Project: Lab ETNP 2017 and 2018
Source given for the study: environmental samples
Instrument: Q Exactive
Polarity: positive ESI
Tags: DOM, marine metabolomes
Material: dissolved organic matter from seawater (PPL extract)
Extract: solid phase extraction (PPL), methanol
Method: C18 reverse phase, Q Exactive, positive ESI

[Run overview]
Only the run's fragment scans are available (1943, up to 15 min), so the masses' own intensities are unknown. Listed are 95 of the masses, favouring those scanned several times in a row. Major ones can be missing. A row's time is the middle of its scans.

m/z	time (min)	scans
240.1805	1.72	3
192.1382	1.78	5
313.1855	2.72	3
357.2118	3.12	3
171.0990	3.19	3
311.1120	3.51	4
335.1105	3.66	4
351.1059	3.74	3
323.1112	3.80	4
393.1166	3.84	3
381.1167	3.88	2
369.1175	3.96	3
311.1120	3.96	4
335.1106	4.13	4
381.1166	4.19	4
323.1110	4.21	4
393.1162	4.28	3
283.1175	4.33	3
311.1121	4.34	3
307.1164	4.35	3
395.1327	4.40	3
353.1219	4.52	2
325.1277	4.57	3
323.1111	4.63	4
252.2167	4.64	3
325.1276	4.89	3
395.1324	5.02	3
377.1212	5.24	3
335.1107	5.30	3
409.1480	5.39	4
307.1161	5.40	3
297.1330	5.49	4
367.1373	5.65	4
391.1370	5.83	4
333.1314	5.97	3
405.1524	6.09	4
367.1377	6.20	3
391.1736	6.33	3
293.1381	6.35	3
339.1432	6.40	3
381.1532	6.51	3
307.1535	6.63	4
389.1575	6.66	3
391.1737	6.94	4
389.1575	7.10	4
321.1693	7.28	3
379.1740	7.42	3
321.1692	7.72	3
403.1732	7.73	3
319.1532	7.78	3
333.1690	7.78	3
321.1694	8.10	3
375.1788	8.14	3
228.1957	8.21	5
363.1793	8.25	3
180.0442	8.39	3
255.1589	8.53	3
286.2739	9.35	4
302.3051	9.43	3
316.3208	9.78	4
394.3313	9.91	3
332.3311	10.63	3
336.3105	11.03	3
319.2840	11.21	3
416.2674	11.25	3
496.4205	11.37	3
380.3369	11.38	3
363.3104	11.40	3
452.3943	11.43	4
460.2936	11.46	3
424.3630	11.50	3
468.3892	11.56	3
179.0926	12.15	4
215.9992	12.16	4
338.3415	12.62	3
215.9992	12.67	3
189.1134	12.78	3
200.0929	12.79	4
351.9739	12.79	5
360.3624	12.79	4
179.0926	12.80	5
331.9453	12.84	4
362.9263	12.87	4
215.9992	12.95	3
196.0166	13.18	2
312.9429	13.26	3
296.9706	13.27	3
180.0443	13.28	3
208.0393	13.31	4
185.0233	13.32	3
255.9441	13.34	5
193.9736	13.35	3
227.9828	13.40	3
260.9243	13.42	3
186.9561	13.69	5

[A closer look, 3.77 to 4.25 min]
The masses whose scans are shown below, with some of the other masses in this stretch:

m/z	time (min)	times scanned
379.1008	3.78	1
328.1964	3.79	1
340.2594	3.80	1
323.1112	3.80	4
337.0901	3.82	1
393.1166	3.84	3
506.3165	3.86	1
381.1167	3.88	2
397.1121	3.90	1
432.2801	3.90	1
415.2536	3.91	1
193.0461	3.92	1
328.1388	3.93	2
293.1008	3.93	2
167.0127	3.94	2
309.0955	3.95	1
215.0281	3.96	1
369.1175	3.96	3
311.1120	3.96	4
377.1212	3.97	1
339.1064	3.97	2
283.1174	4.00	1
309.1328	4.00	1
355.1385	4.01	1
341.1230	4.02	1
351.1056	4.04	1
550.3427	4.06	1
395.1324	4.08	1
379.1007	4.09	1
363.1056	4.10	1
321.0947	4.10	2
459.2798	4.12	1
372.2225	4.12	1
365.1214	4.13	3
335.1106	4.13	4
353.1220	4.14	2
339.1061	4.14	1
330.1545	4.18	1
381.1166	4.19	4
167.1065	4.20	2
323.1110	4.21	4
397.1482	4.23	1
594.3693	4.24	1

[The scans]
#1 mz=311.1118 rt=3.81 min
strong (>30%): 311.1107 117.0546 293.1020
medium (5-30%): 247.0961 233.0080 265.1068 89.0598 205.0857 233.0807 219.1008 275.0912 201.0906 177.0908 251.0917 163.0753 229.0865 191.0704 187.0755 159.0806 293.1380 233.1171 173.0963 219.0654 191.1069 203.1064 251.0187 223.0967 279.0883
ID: C15H19O7+ fits the precursor's mass; [M+H]+ of C15H18O7. Structure not assigned.

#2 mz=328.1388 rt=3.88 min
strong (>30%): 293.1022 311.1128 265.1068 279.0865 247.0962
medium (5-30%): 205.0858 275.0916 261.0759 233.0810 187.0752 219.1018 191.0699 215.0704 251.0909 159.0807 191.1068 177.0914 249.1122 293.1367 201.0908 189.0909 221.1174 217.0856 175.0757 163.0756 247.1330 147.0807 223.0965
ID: Comes out with scan 1, and the two masses fit one molecule, C15H18O7, as [M+H]+ there and [M+NH4]+ here. That would make the ion C15H22NO7+.

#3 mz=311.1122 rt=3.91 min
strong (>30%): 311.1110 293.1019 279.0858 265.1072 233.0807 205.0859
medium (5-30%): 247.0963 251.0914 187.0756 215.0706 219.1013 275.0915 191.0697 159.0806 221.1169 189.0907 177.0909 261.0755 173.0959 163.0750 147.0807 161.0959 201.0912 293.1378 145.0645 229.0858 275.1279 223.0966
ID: Ion formula C15H19O7+; adduct and structure open. (p = 1.00)

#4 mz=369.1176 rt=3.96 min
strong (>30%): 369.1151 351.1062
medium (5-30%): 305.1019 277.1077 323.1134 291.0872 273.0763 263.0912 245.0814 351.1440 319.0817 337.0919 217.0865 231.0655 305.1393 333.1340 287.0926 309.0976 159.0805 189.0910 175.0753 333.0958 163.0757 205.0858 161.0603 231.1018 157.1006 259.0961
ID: Losses from the precursor: H2O to 351.1062, CH4O to 337.0919, CH2O2 to 323.1134, CH2O2 + H2O to 305.1019.

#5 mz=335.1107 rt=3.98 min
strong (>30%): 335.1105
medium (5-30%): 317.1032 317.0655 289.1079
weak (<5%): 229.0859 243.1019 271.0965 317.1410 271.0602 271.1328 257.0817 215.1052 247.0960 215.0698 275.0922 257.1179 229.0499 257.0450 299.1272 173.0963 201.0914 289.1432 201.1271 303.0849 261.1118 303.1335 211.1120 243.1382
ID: Losses from the precursor: CH4O to 303.0849.

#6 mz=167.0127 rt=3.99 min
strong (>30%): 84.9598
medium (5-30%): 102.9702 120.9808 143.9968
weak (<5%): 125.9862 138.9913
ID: Likely inorganic or metal-containing ion. (p = 0.80)

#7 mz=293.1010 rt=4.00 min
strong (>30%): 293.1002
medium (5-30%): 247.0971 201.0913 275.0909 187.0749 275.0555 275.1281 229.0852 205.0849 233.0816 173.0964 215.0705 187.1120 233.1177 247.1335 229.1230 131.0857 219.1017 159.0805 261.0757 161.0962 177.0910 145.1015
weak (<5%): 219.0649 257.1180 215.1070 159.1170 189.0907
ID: Comes out with scan 1, and together they fit one molecule, C15H18O7, as [M+H]+ there and [M+H-H2O]+ here. So this ion is probably C15H17O6+.

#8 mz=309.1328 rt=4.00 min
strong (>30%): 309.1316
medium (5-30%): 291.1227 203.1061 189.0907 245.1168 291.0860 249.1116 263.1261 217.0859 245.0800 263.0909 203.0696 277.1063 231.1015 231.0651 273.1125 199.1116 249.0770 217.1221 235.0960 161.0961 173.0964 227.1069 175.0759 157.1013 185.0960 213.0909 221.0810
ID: Ion formula C16H21O6+; adduct and structure open. (p = 1.00)

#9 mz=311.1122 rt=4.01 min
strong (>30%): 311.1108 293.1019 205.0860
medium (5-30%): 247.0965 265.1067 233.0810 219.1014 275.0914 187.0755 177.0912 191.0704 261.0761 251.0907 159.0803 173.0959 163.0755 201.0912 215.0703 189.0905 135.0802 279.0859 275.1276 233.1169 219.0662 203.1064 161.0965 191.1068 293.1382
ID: Ion formula C15H19O7+; adduct and structure open. (p = 1.00)

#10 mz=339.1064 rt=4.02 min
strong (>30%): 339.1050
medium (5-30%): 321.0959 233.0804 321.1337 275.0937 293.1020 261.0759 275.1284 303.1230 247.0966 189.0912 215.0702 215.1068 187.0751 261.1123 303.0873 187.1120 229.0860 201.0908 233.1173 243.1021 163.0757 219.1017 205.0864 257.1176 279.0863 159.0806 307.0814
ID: Losses from the precursor: H2O to 321.0959, CH4O to 307.0814, CH2O2 to 293.1020, C2H4O2 to 279.0863.

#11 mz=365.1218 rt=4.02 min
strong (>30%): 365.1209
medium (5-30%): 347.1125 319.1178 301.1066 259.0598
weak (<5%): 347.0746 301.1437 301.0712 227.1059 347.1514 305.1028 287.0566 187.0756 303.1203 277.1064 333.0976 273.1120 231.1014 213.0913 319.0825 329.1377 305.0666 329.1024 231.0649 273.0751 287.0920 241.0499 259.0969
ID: Losses from the precursor: H2O to 347.1125, CH2O2 + H2O to 301.1066. Best ion formula, uncertain: C18H21O8+. (p = 0.76)

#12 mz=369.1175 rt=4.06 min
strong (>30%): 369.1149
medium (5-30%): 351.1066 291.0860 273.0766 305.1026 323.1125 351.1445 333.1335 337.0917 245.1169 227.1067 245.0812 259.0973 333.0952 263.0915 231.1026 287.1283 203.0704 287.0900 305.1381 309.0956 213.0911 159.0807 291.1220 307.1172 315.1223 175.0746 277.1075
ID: Losses from the precursor: H2O to 351.1066, CH4O to 337.0917, CH2O2 to 323.1125, CH2O2 + H2O to 305.1026.

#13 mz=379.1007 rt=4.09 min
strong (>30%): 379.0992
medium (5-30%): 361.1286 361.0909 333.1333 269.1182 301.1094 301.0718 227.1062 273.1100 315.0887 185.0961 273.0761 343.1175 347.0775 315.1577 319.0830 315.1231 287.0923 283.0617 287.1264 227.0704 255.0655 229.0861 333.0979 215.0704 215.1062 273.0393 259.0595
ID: Losses from the precursor: H2O to 361.0909.

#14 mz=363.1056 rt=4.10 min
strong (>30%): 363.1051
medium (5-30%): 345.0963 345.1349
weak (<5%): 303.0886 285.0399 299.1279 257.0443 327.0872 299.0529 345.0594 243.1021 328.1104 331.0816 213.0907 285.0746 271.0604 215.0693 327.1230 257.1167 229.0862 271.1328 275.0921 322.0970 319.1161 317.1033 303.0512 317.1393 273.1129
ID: Losses from the precursor: H2O to 345.0963, CO2 to 319.1161.

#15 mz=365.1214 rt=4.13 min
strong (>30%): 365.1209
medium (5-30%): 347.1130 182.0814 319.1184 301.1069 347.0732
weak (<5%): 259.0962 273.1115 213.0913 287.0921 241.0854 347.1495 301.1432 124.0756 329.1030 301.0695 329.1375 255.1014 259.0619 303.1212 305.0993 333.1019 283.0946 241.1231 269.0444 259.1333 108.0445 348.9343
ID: Best ion formula, uncertain: C18H21O8+. A better scan would help confirm this. (p = 0.52)

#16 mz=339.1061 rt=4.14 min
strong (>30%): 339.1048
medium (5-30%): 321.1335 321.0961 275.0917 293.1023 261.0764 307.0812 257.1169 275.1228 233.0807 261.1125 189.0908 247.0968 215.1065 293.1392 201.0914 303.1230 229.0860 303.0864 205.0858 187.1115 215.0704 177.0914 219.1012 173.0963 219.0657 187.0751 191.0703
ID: Losses from the precursor: H2O to 321.0961, CH4O to 307.0812.

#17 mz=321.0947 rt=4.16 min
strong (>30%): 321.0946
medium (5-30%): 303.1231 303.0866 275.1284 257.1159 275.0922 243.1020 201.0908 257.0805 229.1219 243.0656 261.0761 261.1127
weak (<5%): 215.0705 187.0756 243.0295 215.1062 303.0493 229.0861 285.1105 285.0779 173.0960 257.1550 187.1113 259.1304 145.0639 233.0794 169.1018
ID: Losses from the precursor: C6H8O6 to 145.0639.

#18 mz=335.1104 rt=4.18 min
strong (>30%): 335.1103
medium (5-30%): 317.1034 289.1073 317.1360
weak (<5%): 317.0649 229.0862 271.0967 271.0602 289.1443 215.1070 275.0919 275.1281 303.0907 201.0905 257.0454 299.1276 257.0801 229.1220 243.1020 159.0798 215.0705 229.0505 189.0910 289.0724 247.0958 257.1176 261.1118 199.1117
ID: Best ion formula, uncertain: C15H20NaO7+. This ion alone may not settle the call.

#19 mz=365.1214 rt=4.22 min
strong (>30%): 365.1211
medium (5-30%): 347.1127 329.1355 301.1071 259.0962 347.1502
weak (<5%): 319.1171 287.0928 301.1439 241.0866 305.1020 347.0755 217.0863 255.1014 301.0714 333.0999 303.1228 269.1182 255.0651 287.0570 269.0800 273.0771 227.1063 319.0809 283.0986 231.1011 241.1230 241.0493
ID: Losses from the precursor: CH2O2 to 319.1171, C2H6O to 319.0809. Best ion formula, uncertain: C18H21O8+. (p = 0.76)

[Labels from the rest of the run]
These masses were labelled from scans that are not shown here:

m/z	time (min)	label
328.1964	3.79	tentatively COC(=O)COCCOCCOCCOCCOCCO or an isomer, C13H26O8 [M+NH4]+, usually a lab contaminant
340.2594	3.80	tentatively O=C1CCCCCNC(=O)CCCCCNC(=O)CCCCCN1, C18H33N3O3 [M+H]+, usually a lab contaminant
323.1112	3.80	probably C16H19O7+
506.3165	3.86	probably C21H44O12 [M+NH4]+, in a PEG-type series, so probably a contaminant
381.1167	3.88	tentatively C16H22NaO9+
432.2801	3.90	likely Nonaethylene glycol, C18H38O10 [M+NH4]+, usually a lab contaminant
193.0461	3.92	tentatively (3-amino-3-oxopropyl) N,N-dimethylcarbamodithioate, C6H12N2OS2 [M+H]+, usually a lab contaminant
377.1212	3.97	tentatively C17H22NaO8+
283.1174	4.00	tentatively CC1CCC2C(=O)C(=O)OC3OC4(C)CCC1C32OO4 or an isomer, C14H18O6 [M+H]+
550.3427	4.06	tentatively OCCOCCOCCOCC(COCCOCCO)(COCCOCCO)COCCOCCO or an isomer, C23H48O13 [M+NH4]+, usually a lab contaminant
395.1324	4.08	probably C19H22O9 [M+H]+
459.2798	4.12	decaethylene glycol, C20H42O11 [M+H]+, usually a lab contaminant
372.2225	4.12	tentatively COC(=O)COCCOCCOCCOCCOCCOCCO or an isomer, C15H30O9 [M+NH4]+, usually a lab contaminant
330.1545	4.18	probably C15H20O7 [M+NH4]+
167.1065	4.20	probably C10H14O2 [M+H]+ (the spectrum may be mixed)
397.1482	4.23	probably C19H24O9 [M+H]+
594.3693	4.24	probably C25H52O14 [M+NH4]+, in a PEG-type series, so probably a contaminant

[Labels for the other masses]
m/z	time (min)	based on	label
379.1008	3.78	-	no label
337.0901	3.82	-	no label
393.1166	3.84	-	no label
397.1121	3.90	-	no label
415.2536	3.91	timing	probably [M+H]+ of the molecule that gives 432.2801 (likely Nonaethylene glycol), usually a lab contaminant
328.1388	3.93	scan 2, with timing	probably [M+NH4]+ of the molecule that gives 311.1120 (C15H18O7)
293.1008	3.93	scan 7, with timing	probably [M+H-H2O]+ of the molecule that gives 311.1120 (C15H18O7)
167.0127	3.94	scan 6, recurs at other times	probably an inorganic or metal-containing ion (perhaps background, or a peak's tail)
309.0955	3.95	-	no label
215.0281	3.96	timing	probably [M+Na]+ of the molecule that gives 193.0461 (C6H12N2OS2), usually a lab contaminant
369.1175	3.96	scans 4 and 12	no label
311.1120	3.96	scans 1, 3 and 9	probably C15H18O7 [M+H]+
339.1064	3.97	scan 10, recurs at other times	no label (perhaps background, or a peak's tail)
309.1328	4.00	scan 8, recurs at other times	C16H21O6+ (perhaps background, or a peak's tail)
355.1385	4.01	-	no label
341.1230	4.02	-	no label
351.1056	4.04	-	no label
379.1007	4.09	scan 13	no label
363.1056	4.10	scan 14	no label
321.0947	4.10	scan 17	no label
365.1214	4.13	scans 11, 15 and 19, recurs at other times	tentatively C18H21O8+ (perhaps background, or a peak's tail)
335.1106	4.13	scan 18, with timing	probably [M+Na]+ of the molecule that gives 330.1545 (C15H20O7)
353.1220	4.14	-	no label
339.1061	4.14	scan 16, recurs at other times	no label (perhaps background, or a peak's tail)
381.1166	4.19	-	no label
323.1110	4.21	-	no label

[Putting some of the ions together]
- At 3.90 min, 2 masses probably come from one molecule, likely Nonaethylene glycol (C18H38O10), usually a lab contaminant: 432.2801 [M+NH4]+ and 415.2536 [M+H]+.
- At 3.92 min, 2 masses probably come from one molecule, tentatively (3-amino-3-oxopropyl) N,N-dimethylcarbamodithioate (C6H12N2OS2), usually a lab contaminant: 193.0461 [M+H]+ and 215.0281 [M+Na]+.
- At 3.96 min, 3 masses probably come from one molecule, C15H18O7: 311.1120 [M+H]+, 328.1388 [M+NH4]+ and 293.1008 [M+H-H2O]+.
- At 4.18 min, 2 masses probably come from one molecule, C15H20O7: 330.1545 [M+NH4]+ and 335.1106 [M+Na]+.